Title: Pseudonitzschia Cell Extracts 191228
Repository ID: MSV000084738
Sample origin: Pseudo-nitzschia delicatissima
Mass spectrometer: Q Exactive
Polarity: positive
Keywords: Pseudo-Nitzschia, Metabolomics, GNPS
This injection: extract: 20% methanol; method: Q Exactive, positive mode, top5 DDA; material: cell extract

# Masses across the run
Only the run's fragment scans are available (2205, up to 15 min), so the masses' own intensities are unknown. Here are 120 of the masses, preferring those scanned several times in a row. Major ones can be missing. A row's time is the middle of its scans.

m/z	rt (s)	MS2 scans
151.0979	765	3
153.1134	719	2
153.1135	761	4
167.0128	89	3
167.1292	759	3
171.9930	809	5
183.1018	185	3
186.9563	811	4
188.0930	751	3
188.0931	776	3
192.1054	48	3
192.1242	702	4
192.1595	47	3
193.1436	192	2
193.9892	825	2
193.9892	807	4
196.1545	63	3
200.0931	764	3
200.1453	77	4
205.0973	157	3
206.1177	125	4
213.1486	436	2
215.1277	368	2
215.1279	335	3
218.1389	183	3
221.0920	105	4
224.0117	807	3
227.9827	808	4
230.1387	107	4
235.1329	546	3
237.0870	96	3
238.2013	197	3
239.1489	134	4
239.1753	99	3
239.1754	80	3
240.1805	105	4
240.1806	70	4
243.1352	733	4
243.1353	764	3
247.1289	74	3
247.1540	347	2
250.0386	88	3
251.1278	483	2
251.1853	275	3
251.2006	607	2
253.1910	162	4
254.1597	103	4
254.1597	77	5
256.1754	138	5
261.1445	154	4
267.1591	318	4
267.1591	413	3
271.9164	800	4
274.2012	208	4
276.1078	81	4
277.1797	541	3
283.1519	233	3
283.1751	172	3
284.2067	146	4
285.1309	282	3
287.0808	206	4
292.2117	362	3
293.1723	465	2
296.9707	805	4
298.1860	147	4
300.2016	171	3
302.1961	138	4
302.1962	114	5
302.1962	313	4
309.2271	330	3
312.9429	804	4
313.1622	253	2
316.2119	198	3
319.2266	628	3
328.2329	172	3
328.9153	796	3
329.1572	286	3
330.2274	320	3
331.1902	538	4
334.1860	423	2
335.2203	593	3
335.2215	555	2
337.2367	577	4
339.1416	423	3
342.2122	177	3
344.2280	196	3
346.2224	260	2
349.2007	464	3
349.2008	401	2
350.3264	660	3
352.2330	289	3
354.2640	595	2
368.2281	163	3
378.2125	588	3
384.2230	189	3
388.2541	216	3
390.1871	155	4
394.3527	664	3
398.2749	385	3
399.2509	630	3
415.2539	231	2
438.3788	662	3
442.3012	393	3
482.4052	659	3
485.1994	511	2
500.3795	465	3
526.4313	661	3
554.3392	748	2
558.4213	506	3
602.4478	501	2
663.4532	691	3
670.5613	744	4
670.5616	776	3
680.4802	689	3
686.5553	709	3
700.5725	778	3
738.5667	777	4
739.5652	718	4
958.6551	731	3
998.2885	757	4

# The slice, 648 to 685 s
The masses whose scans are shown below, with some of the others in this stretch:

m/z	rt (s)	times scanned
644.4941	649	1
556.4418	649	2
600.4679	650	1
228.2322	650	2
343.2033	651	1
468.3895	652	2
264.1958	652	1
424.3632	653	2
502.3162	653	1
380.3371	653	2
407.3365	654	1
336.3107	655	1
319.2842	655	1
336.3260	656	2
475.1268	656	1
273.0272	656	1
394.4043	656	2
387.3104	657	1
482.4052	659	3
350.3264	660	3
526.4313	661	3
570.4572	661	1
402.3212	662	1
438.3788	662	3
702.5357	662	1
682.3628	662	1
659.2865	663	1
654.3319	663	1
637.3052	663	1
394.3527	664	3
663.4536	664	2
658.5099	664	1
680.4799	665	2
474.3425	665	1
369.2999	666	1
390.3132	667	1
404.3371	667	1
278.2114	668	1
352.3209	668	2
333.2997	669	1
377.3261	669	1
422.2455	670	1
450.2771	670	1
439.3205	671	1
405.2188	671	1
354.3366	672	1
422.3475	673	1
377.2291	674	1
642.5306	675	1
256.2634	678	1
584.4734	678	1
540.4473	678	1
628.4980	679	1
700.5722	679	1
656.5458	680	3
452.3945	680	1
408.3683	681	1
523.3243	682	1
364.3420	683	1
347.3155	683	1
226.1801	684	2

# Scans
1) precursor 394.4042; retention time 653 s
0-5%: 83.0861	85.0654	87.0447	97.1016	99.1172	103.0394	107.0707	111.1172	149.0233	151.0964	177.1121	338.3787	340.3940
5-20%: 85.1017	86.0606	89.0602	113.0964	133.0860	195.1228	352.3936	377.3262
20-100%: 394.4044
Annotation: Precursor loses C2H2O to 352.3936. Fragments with one fitting formula: 149.0233 C8H5O3+, 133.0860 C6H13O3+, 113.0964 C7H13O+, 111.1172 C8H15+, 107.0707 C4H11O3+, 103.0394 C4H7O3+, 99.1172 C7H15+, 97.1016 C7H13+, 89.0602 C4H9O2+, 86.0606 C4H8NO+, 85.1017 C6H13+, 85.0654 C5H9O+, 83.0861 C6H11+. Possible markers: 133.0860 (polyethylene glycol unit), 89.0602 (polyethylene glycol unit).

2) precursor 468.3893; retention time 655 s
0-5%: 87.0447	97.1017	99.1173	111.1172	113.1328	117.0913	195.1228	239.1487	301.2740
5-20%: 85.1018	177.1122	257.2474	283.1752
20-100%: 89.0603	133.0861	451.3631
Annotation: Likely formula C24H50O7 ([M+NH4]+, ion C24H54NO7+). (p = 0.82). Likely class: Organooxygen compounds.
Possible structures for C24H50O7 [M+NH4]+ (probability): 38% Hexaethylene glycol monododecyl ether, CCCCCCCCCCCCOCCOCCOCCOCCOCCOCCO; 5% CCCCCCCCCCC(C)OCCOCCOCCOCCOCCOCCO (in silico); 57% not listed
Peaks: m/z 85.1018 C6H13+; m/z 257.2474 C16H33O2+; m/z 283.1752 C12H27O7+ (C12H27N lost); m/z 451.3631 C24H51O7+ (NH3 lost)

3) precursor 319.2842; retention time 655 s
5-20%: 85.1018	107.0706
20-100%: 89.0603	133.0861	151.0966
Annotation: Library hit: Triethylene Glycol Monododecyl Ether; C18H38O4; [M+H]+; CCCCCCCCCCCCOCCOCCOCCO. Chain, branch and double-bond positions are not determined.
Peaks: m/z 85.1018 C6H13+; m/z 107.0706 C4H11O3+; m/z 151.0966 C6H15O4+ (C12H24 lost)

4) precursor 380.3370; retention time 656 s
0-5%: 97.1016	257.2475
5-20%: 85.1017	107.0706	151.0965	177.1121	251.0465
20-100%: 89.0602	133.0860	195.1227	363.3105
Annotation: [M+NH4]+ of C20H42O5; probably 3,6,9,12-Tetraoxatetracosan-1-ol, CCCCCCCCCCCCOCCOCCOCCOCCO or a near isomer. (p = 0.83). Likely class: Organooxygen compounds.
Peaks: m/z 85.1017 C6H13+; m/z 107.0706 C4H11O3+; m/z 151.0965 C6H15O4+; m/z 195.1227 C8H19O5+ (C12H27N lost); m/z 363.3105 C20H43O5+ (NH3 lost)

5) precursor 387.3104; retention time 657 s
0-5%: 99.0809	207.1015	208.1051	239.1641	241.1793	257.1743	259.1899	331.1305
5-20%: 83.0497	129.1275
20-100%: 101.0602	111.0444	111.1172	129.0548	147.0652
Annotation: Likely formula C22H42O5 ([M+H]+, ion C22H43O5+). (p = 0.97). Likely class: Fatty Acyls.
Peaks: m/z 83.0497 C5H7O+; m/z 101.0602 C5H9O2+; m/z 111.0444 C6H7O2+; m/z 111.1172 C8H15+; m/z 129.0548 C6H9O3+; m/z 129.1275 C8H17O+; m/z 147.0652 C6H11O4+

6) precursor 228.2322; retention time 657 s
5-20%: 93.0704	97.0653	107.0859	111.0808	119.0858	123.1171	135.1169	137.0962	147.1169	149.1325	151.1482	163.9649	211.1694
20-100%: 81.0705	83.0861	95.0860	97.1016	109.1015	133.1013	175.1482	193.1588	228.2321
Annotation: The ion is C14H30NO+. (p = 0.97).
Peaks: m/z 81.0705 C6H9+; m/z 83.0861 C6H11+ (C8H19NO lost); m/z 93.0704 C7H9+; m/z 95.0860 C7H11+; m/z 97.0653 C6H9O+; m/z 97.1016 C7H13+ (C7H17NO lost); m/z 107.0859 C8H11+; m/z 109.1015 C8H13+; m/z 111.0808 C7H11O+; m/z 123.1171 C9H15+; m/z 151.1482 C11H19+; m/z 228.2321 precursor

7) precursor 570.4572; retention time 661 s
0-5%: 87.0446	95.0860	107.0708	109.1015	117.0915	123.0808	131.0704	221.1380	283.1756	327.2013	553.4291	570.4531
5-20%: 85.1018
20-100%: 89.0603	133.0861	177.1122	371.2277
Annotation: Level 3: related to the [M+NH4]+ ion of Polidocanol, CCCCCCCCCCCCOCCOCCOCCOCCOCCOCCOCCOCCOCCO, with -CH2O (-30.0106 Da). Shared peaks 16, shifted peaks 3. Ion C29H64NO9+, neutral C29H60O9. The formula is firmer than the structure.
Peaks: m/z 85.1018 C6H13+; m/z 87.0446 C4H7O2+; m/z 89.0603 C4H9O2+; m/z 107.0708 C4H11O3+; m/z 117.0915 C6H13O2+; m/z 131.0704 C6H11O3+; m/z 133.0861 C6H13O3+; m/z 177.1122 C8H17O4+; m/z 221.1380 C10H21O5+; m/z 283.1756 C12H27O7+; m/z 327.2013 C14H31O8+; m/z 371.2277 C16H35O9+ (C13H29N lost); m/z 570.4531 precursor

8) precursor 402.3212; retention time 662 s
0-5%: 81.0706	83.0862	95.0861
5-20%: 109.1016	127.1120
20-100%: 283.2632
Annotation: Formula only (level 4): ion C22H44NO5+; adduct uncertain.
Peaks: m/z 109.1016 C8H13+; m/z 127.1120 C8H15O+; m/z 283.2632 C18H35O2+ (C4H9NO3 lost)

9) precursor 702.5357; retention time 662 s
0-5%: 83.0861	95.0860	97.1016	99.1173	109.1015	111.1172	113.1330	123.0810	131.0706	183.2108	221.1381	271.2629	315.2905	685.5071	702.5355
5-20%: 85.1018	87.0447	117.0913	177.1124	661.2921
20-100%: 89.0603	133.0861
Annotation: Likely formula C35H72O12 ([M+NH4]+, ion C35H76NO12+). (p = 0.79).
Possible structures for C35H72O12 [M+NH4]+ (probability): 47% CCCCCCCCCCCCCOCCOCCOCCOCCOCCOCCOCCOCCOCCOCCOCCO; 4% CC(C)CCCCCCCCCCOCCOCCOCCOCCOCCOCCOCCOCCOCCOCCOCCO; 49% not listed
Peaks: m/z 83.0861 C6H11+; m/z 85.1018 C6H13+; m/z 87.0447 C4H7O2+; m/z 89.0603 C4H9O2+; m/z 97.1016 C7H13+; m/z 117.0913 C6H13O2+; m/z 133.0861 C6H13O3+; m/z 177.1124 C8H17O4+; m/z 271.2629 C17H35O2+; m/z 702.5355 precursor

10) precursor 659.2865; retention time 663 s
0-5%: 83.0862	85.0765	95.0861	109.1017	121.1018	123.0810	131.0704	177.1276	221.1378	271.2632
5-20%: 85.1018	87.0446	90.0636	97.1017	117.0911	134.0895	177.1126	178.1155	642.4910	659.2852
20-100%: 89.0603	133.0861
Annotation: Tentatively CC(C)(C)c1ccc(OP2(=O)OCC3(CO2)COP(=O)(Oc2ccc(C(C)(C)C)cc2C(C)(C)C)OC3)c(C(C)(C)C)c1 (C33H50O8P2, [M+Na]+). This ion alone may not settle the call. (p = 0.60).
Peaks: m/z 83.0862 C6H11+; m/z 85.1018 C6H13+; m/z 87.0446 C4H7O2+; m/z 95.0861 C7H11+; m/z 97.1017 C7H13+; m/z 117.0911 C6H13O2+; m/z 271.2632 C17H35O2+; m/z 659.2852 precursor

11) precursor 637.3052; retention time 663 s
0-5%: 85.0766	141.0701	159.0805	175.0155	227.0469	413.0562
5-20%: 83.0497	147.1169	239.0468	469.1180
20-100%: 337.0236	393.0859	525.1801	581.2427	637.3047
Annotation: Appears at about the same time as scan 10, and the two masses fit one molecule, C33H50O8P2, as [M+Na]+ there and [M+H]+ here. Tentatively CC(C)(C)c1ccc(OP2(=O)OCC3(CO2)COP(=O)(Oc2ccc(C(C)(C)C)cc2C(C)(C)C)OC3)c(C(C)(C)C)c1 (C33H50O8P2, [M+H]+). (p = 0.64).
Possible structures for C33H50O8P2 [M+H]+ (probability): 64% CC(C)(C)c1ccc(OP2(=O)OCC3(CO2)COP(=O)(Oc2ccc(C(C)(C)C)cc2C(C)(C)C)OC3)c(C(C)(C)C)c1; 36% not listed
Peaks: m/z 83.0497 C5H7O+; m/z 147.1169 C11H15+; m/z 239.0468 C11H12O4P+; m/z 337.0236 C11H15O8P2+; m/z 469.1180 C21H27O8P2+ (C12H24 lost); m/z 525.1801 C25H35O8P2+ (C8H16 lost); m/z 581.2427 C29H43O8P2+ (C4H8 lost); m/z 637.3047 precursor

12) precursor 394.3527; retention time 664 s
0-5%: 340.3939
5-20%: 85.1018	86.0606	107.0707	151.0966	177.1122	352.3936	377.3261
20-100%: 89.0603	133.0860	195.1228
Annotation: Likely formula C21H44O5 ([M+NH4]+, ion C21H48NO5+). (p = 0.96).
Possible structures for C21H44O5 [M+NH4]+ (probability): 13% 2-[2-[2-(2-tridecoxyethoxy)ethoxy]ethoxy]ethanol, CCCCCCCCCCCCCOCCOCCOCCOCCO; 6% 2-[2-[2-(2-tridecan-7-yloxyethoxy)ethoxy]ethoxy]ethanol, CCCCCCC(CCCCCC)OCCOCCOCCOCCO; 4% CCCCCCCCCCCC(C)OCCOCCOCCOCCO (in silico); 77% not listed
Peaks: m/z 85.1018 C6H13+; m/z 107.0707 C4H11O3+; m/z 151.0966 C6H15O4+; m/z 195.1228 C8H19O5+ (C13H29N lost); m/z 377.3261 C21H45O5+ (NH3 lost)

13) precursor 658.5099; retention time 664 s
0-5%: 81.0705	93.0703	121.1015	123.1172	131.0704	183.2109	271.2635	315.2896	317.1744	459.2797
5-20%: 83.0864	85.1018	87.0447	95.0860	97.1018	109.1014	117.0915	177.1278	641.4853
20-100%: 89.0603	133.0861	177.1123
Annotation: [M+NH4]+ of C33H68O11; a weak lead is C13-Alcohol-10-ethoxylate, CCCCCCCCCCCCCOCCOCCOCCOCCOCCOCCOCCOCCOCCOCCO or something close to it. (p = 0.52). Likely class: Organooxygen compounds.
Possible structures for C33H68O11 [M+NH4]+ (probability): 41% C13-Alcohol-10-ethoxylate, CCCCCCCCCCCCCOCCOCCOCCOCCOCCOCCOCCOCCOCCOCCO; 5% CC(C)CCCCCCCCCCOCCOCCOCCOCCOCCOCCOCCOCCOCCOCCO; 54% not listed
Peaks: m/z 81.0705 C6H9+; m/z 83.0864 C6H11+; m/z 85.1018 C6H13+; m/z 87.0447 C4H7O2+; m/z 89.0603 C4H9O2+; m/z 93.0703 C7H9+; m/z 95.0860 C7H11+; m/z 97.1018 C7H13+; m/z 109.1014 C8H13+; m/z 117.0915 C6H13O2+; m/z 121.1015 C9H13+; m/z 131.0704 C6H11O3+; m/z 133.0861 C6H13O3+; m/z 177.1123 C8H17O4+; m/z 177.1278 C12H17O+; m/z 271.2635 C17H35O2+; m/z 641.4853 C33H69O11+ (NH3 lost)

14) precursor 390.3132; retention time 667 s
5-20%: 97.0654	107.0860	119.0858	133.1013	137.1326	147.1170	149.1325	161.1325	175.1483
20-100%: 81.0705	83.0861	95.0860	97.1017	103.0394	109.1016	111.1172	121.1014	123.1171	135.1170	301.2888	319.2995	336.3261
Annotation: Fragments with one fitting formula: 161.1325 C12H17+, 149.1325 C11H17+, 147.1170 C11H15+, 137.1326 C10H17+, 135.1170 C10H15+, 133.1013 C10H13+, 123.1171 C9H15+, 121.1014 C9H13+, 119.0858 C9H11+, 111.1172 C8H15+, 109.1016 C8H13+, 107.0860 C8H11+, 103.0394 C4H7O3+, 97.1017 C7H13+, 97.0654 C6H9O+, 95.0860 C7H11+, 83.0861 C6H11+, 81.0705 C6H9+.

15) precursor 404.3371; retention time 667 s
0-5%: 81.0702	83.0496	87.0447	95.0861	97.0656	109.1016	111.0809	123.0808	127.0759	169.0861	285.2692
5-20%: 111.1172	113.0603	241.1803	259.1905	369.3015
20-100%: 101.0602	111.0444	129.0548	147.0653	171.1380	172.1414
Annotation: Tentative composition C22H46NO5+. (p = 0.60).
Peaks: m/z 83.0496 C5H7O+; m/z 95.0861 C7H11+; m/z 97.0656 C6H9O+; m/z 101.0602 C5H9O2+; m/z 111.0444 C6H7O2+; m/z 111.1172 C8H15+; m/z 113.0603 C6H9O2+; m/z 123.0808 C8H11O+; m/z 129.0548 C6H9O3+; m/z 147.0653 C6H11O4+; m/z 171.1380 C10H19O2+; m/z 259.1905 C14H27O4+ (C8H19NO lost); m/z 369.3015 C22H41O4+ (H2O + NH3 lost)

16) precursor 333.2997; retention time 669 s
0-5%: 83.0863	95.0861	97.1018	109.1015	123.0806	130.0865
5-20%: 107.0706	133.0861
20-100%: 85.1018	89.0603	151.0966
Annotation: [M+H]+ of C19H40O4; a weak lead is 2-[2-(2-tridecoxyethoxy)ethoxy]ethanol, CCCCCCCCCCCCCOCCOCCOCCO or something close to it. (p = 0.61). Likely class: Organooxygen compounds.
Peaks: m/z 85.1018 C6H13+; m/z 107.0706 C4H11O3+; m/z 151.0966 C6H15O4+ (C13H26 lost)

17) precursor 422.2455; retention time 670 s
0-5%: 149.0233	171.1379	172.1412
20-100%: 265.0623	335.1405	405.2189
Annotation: Tentative composition C23H37NO4P+. This ion alone may not settle the call. (p = 0.76).
Peaks: m/z 265.0623 C13H14O4P+ (C10H23N lost); m/z 335.1405 C18H24O4P+ (C5H13N lost); m/z 405.2189 C23H34O4P+ (NH3 lost)

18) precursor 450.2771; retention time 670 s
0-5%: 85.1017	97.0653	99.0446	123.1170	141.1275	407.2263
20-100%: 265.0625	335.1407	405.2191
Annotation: Precursor loses C2H7N to 405.2191. Formula candidates: C25H41NO4P+, score 0.23.

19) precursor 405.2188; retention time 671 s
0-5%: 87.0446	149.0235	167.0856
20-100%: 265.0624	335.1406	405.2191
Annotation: Likely formula C23H33O4P ([M+H]+, ion C23H34O4P+). (p = 0.80). Likely class: Organic phosphoric acids and derivatives.
Possible structures for C23H33O4P [M+H]+ (probability): 18% CCC(C)(C)c1ccc(OP(=O)(OC)Oc2ccc(C(C)(C)CC)cc2)cc1 (in silico); 82% not listed
Peaks: m/z 265.0624 C13H14O4P+ (C10H20 lost); m/z 335.1406 C18H24O4P+ (C5H10 lost); m/z 405.2191 precursor

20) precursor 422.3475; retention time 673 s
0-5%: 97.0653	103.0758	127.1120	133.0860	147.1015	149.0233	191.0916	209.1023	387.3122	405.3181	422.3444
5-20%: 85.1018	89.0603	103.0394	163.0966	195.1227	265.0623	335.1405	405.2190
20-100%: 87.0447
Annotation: Likely formula C22H44O6 ([M+NH4]+, ion C22H48NO6+). (p = 0.84).
Possible structures for C22H44O6 [M+NH4]+ (probability): 23% 2-[2-[2-(2-dodecoxyethoxy)ethoxy]ethoxy]ethyl acetate, CCCCCCCCCCCCOCCOCCOCCOCCOC(C)=O; 14% methyl 3-[2-[2-(2-dodecoxyethoxy)ethoxy]ethoxy]propanoate, CCCCCCCCCCCCOCCOCCOCCOCCC(=O)OC; 63% not listed
Peaks: m/z 85.1018 C6H13+; m/z 87.0447 C4H7O2+; m/z 103.0394 C4H7O3+; m/z 103.0758 C5H11O2+; m/z 147.1015 C7H15O3+; m/z 163.0966 C7H15O4+; m/z 195.1227 C8H19O5+; m/z 422.3444 precursor

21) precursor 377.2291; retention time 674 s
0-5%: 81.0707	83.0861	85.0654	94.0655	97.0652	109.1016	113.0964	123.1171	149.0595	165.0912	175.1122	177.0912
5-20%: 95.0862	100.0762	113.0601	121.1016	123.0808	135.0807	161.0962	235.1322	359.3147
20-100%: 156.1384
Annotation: Fragments with one fitting formula: 161.0962 C11H13O+, 156.1384 C9H18NO+, 135.0807 C9H11O+, 123.0808 C8H11O+, 121.1016 C9H13+, 113.0601 C6H9O2+, 100.0762 C5H10NO+, 95.0862 C7H11+.

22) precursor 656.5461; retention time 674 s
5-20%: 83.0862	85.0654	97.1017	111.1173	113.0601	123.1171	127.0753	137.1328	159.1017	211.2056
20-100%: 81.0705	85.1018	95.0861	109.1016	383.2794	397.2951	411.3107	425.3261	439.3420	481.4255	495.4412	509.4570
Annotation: Tentative composition C38H74NO7+.
Peaks: m/z 81.0705 C6H9+; m/z 83.0862 C6H11+; m/z 85.0654 C5H9O+; m/z 85.1018 C6H13+; m/z 95.0861 C7H11+; m/z 97.1017 C7H13+; m/z 109.1016 C8H13+; m/z 111.1173 C8H15+; m/z 113.0601 C6H9O2+; m/z 123.1171 C9H15+; m/z 127.0753 C7H11O2+; m/z 137.1328 C10H17+; m/z 159.1017 C8H15O3+; m/z 211.2056 C14H27O+; m/z 383.2794 C22H39O5+; m/z 397.2951 C23H41O5+; m/z 411.3107 C24H43O5+; m/z 425.3261 C25H45O5+; m/z 439.3420 C26H47O5+; m/z 481.4255 C30H57O4+ (C8H17NO3 lost); m/z 495.4412 C31H59O4+ (C7H15NO3 lost); m/z 509.4570 C32H61O4+ (C6H13NO3 lost)

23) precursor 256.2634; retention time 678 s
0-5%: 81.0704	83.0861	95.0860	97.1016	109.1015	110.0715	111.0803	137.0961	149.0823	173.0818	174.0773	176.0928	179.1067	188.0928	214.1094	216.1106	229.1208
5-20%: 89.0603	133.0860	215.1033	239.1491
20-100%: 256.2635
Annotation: Tentative composition C16H34NO+. The call may need more than this one scan.

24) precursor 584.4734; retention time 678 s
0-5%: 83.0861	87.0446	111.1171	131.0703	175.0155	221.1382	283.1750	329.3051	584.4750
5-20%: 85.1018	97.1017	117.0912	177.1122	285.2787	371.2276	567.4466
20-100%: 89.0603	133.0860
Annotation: [M+NH4]+ of C30H62O9; a weak lead is CCCCCCCCCCCCCCOCCOCCOCCOCCOCCOCCOCCOCCO or something close to it. (p = 0.65). Likely class: Organooxygen compounds.
Peaks: m/z 83.0861 C6H11+; m/z 85.1018 C6H13+; m/z 87.0446 C4H7O2+; m/z 89.0603 C4H9O2+; m/z 97.1017 C7H13+; m/z 117.0912 C6H13O2+; m/z 133.0860 C6H13O3+; m/z 177.1122 C8H17O4+; m/z 285.2787 C18H37O2+; m/z 371.2276 C16H35O9+; m/z 567.4466 C30H63O9+ (NH3 lost); m/z 584.4750 precursor

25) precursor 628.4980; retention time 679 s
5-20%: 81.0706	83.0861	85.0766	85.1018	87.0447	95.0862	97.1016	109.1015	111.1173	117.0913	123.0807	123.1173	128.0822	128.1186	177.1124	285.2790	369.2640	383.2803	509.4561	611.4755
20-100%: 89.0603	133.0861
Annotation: Likely formula C32H66O10 ([M+NH4]+, ion C32H70NO10+). (p = 0.91). Likely class: Organooxygen compounds. This scan alone may not settle the call.
Possible structures for C32H66O10 [M+NH4]+ (probability): 45% CCCCCCCCCCCCCCOCCOCCOCCOCCOCCOCCOCCOCCOCCO; 55% not listed
Peaks: m/z 81.0706 C6H9+; m/z 83.0861 C6H11+; m/z 85.1018 C6H13+; m/z 87.0447 C4H7O2+; m/z 89.0603 C4H9O2+; m/z 95.0862 C7H11+; m/z 97.1016 C7H13+; m/z 109.1015 C8H13+; m/z 111.1173 C8H15+; m/z 117.0913 C6H13O2+; m/z 123.0807 C8H11O+; m/z 123.1173 C9H15+; m/z 133.0861 C6H13O3+; m/z 177.1124 C8H17O4+; m/z 285.2790 C18H37O2+; m/z 611.4755 C32H67O10+ (NH3 lost)

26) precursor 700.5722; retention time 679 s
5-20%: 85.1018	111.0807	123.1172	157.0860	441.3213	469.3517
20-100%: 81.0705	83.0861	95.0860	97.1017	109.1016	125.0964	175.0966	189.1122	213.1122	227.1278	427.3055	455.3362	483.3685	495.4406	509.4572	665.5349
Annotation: Tentative composition C40H78NO8+.
Peaks: m/z 81.0705 C6H9+; m/z 83.0861 C6H11+; m/z 85.1018 C6H13+; m/z 95.0860 C7H11+; m/z 97.1017 C7H13+; m/z 109.1016 C8H13+; m/z 111.0807 C7H11O+; m/z 123.1172 C9H15+; m/z 125.0964 C8H13O+; m/z 157.0860 C8H13O3+; m/z 175.0966 C8H15O4+; m/z 189.1122 C9H17O4+; m/z 213.1122 C11H17O4+; m/z 227.1278 C12H19O4+; m/z 427.3055 C24H43O6+; m/z 441.3213 C25H45O6+; m/z 483.3685 C28H51O6+; m/z 495.4406 C31H59O4+; m/z 509.4572 C32H61O4+ (C8H17NO4 lost); m/z 665.5349 C40H73O7+ (H2O + NH3 lost)

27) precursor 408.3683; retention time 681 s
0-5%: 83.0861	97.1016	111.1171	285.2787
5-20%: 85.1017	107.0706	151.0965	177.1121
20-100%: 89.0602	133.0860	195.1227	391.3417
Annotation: [M+NH4]+ of C22H46O5; a weak lead is 2-[2-[2-(2-tetradecoxyethoxy)ethoxy]ethoxy]ethanol, CCCCCCCCCCCCCCOCCOCCOCCOCCO or something close to it. (p = 0.69). Likely class: Organooxygen compounds.
Peaks: m/z 85.1017 C6H13+; m/z 107.0706 C4H11O3+; m/z 151.0965 C6H15O4+; m/z 195.1227 C8H19O5+; m/z 391.3417 C22H47O5+ (NH3 lost)

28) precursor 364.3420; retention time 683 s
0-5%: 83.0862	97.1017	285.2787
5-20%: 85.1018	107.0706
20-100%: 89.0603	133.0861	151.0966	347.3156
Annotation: [M+NH4]+ of C20H42O4; a weak lead is 2-[2-(2-tetradecoxyethoxy)ethoxy]ethanol, CCCCCCCCCCCCCCOCCOCCOCCO or something close to it. (p = 0.61). Likely class: Organooxygen compounds.
Peaks: m/z 85.1018 C6H13+; m/z 107.0706 C4H11O3+; m/z 151.0966 C6H15O4+; m/z 347.3156 C20H43O4+ (NH3 lost)

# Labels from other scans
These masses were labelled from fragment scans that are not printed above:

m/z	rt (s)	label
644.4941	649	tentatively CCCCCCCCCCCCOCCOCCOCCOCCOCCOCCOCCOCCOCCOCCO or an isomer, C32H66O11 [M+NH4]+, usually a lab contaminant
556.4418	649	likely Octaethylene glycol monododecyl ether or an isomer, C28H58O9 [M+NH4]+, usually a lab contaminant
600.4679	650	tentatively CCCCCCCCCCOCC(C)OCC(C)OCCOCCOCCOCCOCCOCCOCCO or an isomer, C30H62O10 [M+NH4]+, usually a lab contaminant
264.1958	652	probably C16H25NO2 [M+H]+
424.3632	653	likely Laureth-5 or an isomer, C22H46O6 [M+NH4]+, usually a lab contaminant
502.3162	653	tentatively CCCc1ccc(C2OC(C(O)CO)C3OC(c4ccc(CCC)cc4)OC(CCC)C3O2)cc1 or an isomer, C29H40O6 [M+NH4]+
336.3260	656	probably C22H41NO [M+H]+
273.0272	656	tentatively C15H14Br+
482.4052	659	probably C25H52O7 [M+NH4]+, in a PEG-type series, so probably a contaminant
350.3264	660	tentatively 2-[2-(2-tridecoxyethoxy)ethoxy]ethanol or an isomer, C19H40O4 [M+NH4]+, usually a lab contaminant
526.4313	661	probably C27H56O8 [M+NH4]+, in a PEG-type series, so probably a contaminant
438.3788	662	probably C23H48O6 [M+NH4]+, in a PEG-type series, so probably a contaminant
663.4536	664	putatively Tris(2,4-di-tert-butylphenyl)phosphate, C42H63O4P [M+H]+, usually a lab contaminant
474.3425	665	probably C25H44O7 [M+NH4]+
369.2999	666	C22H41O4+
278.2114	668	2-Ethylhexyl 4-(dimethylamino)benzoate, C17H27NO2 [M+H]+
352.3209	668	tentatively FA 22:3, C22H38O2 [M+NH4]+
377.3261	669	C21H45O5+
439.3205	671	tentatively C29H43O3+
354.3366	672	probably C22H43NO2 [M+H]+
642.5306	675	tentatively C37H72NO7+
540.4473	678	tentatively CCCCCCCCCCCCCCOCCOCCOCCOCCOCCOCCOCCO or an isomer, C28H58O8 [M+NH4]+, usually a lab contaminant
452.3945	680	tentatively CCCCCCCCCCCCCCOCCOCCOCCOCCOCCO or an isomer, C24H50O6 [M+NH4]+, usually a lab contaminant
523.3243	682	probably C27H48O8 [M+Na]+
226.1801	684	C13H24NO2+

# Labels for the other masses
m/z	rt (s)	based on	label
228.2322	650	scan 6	C14H30NO+
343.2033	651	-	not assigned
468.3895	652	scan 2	probably C24H50O7 [M+NH4]+, in a PEG-type series, so probably a contaminant
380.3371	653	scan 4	likely 3,6,9,12-Tetraoxatetracosan-1-ol or an isomer, C20H42O5 [M+NH4]+, usually a lab contaminant
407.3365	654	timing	probably [M+H]+ of the molecule that gives 424.3632 (likely Laureth-5 or an isomer), usually a lab contaminant
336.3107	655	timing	probably [M+NH4]+ of the molecule that gives 319.2842 (putatively Triethylene Glycol Monododecyl Ether or an isomer), usually a lab contaminant
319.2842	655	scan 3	putatively Triethylene Glycol Monododecyl Ether or an isomer, C18H38O4 [M+H]+, usually a lab contaminant
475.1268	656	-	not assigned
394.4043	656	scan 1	not assigned
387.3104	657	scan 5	probably C22H42O5 [M+H]+
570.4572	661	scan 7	probably C29H60O9 [M+NH4]+, in a PEG-type series, so probably a contaminant
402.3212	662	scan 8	C22H44NO5+
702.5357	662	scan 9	probably C35H72O12 [M+NH4]+
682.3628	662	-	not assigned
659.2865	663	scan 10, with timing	probably [M+Na]+ of the molecule that gives 637.3052 (C33H50O8P2), usually a lab contaminant
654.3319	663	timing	probably [M+NH4]+ of the molecule that gives 637.3052 (C33H50O8P2), usually a lab contaminant
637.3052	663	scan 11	tentatively CC(C)(C)c1ccc(OP2(=O)OCC3(CO2)COP(=O)(Oc2ccc(C(C)(C)C)cc2C(C)(C)C)OC3)c(C(C)(C)C)c1, C33H50O8P2 [M+H]+, usually a lab contaminant
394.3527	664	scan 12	probably C21H44O5 [M+NH4]+, in a PEG-type series, so probably a contaminant
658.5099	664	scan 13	tentatively C13-Alcohol-10-ethoxylate or an isomer, C33H68O11 [M+NH4]+, usually a lab contaminant
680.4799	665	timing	probably [M+NH4]+ of the molecule that gives 663.4536 (putatively Tris(2,4-di-tert-butylphenyl)phosphate), usually a lab contaminant
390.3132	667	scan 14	not assigned
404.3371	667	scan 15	tentatively C22H46NO5+
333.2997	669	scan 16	tentatively 2-[2-(2-tridecoxyethoxy)ethoxy]ethanol or an isomer, C19H40O4 [M+H]+, usually a lab contaminant
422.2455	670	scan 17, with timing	probably [M+NH4]+ of the molecule that gives 405.2188 (C23H33O4P)
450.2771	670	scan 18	not assigned
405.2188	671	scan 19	probably C23H33O4P [M+H]+
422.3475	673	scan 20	probably C22H44O6 [M+NH4]+
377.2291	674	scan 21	not assigned
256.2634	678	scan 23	tentatively C16H34NO+
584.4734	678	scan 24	tentatively CCCCCCCCCCCCCCOCCOCCOCCOCCOCCOCCOCCOCCO or an isomer, C30H62O9 [M+NH4]+, usually a lab contaminant
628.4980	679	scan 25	probably C32H66O10 [M+NH4]+, in a PEG-type series, so probably a contaminant
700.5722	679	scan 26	tentatively C40H78NO8+
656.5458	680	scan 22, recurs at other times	tentatively C38H74NO7+ (perhaps background, or a peak's tail)
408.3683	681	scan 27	tentatively 2-[2-[2-(2-tetradecoxyethoxy)ethoxy]ethoxy]ethanol or an isomer, C22H46O5 [M+NH4]+, usually a lab contaminant
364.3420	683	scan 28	tentatively 2-[2-(2-tetradecoxyethoxy)ethoxy]ethanol or an isomer, C20H42O4 [M+NH4]+, usually a lab contaminant
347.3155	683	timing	probably [M+H]+ of the molecule that gives 364.3420 (tentatively 2-[2-(2-tetradecoxyethoxy)ethoxy]ethanol or an isomer), usually a lab contaminant

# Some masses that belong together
- At 653 s, 2 masses probably come from one molecule, likely Laureth-5 or an isomer (C22H46O6), usually a lab contaminant: 424.3632 [M+NH4]+ and 407.3365 [M+H]+.
- At 655 s, 2 masses probably come from one molecule, putatively Triethylene Glycol Monododecyl Ether or an isomer (C18H38O4), usually a lab contaminant: 319.2842 [M+H]+ and 336.3107 [M+NH4]+.
- At 663 s, 3 masses probably come from one molecule, tentatively CC(C)(C)c1ccc(OP2(=O)OCC3(CO2)COP(=O)(Oc2ccc(C(C)(C)C)cc2C(C)(C)C)OC3)c(C(C)(C)C)c1 (C33H50O8P2), usually a lab contaminant: 637.3052 [M+H]+, 659.2865 [M+Na]+ and 654.3319 [M+NH4]+.
- At 664 s, 2 masses probably come from one molecule, putatively Tris(2,4-di-tert-butylphenyl)phosphate (C42H63O4P), usually a lab contaminant: 663.4536 [M+H]+ and 680.4799 [M+NH4]+.
- At 671 s, 2 masses probably come from one molecule, C23H33O4P: 405.2188 [M+H]+ and 422.2455 [M+NH4]+.
- At 683 s, 2 masses probably come from one molecule, tentatively 2-[2-(2-tetradecoxyethoxy)ethoxy]ethanol or an isomer (C20H42O4), usually a lab contaminant: 364.3420 [M+NH4]+ and 347.3155 [M+H]+.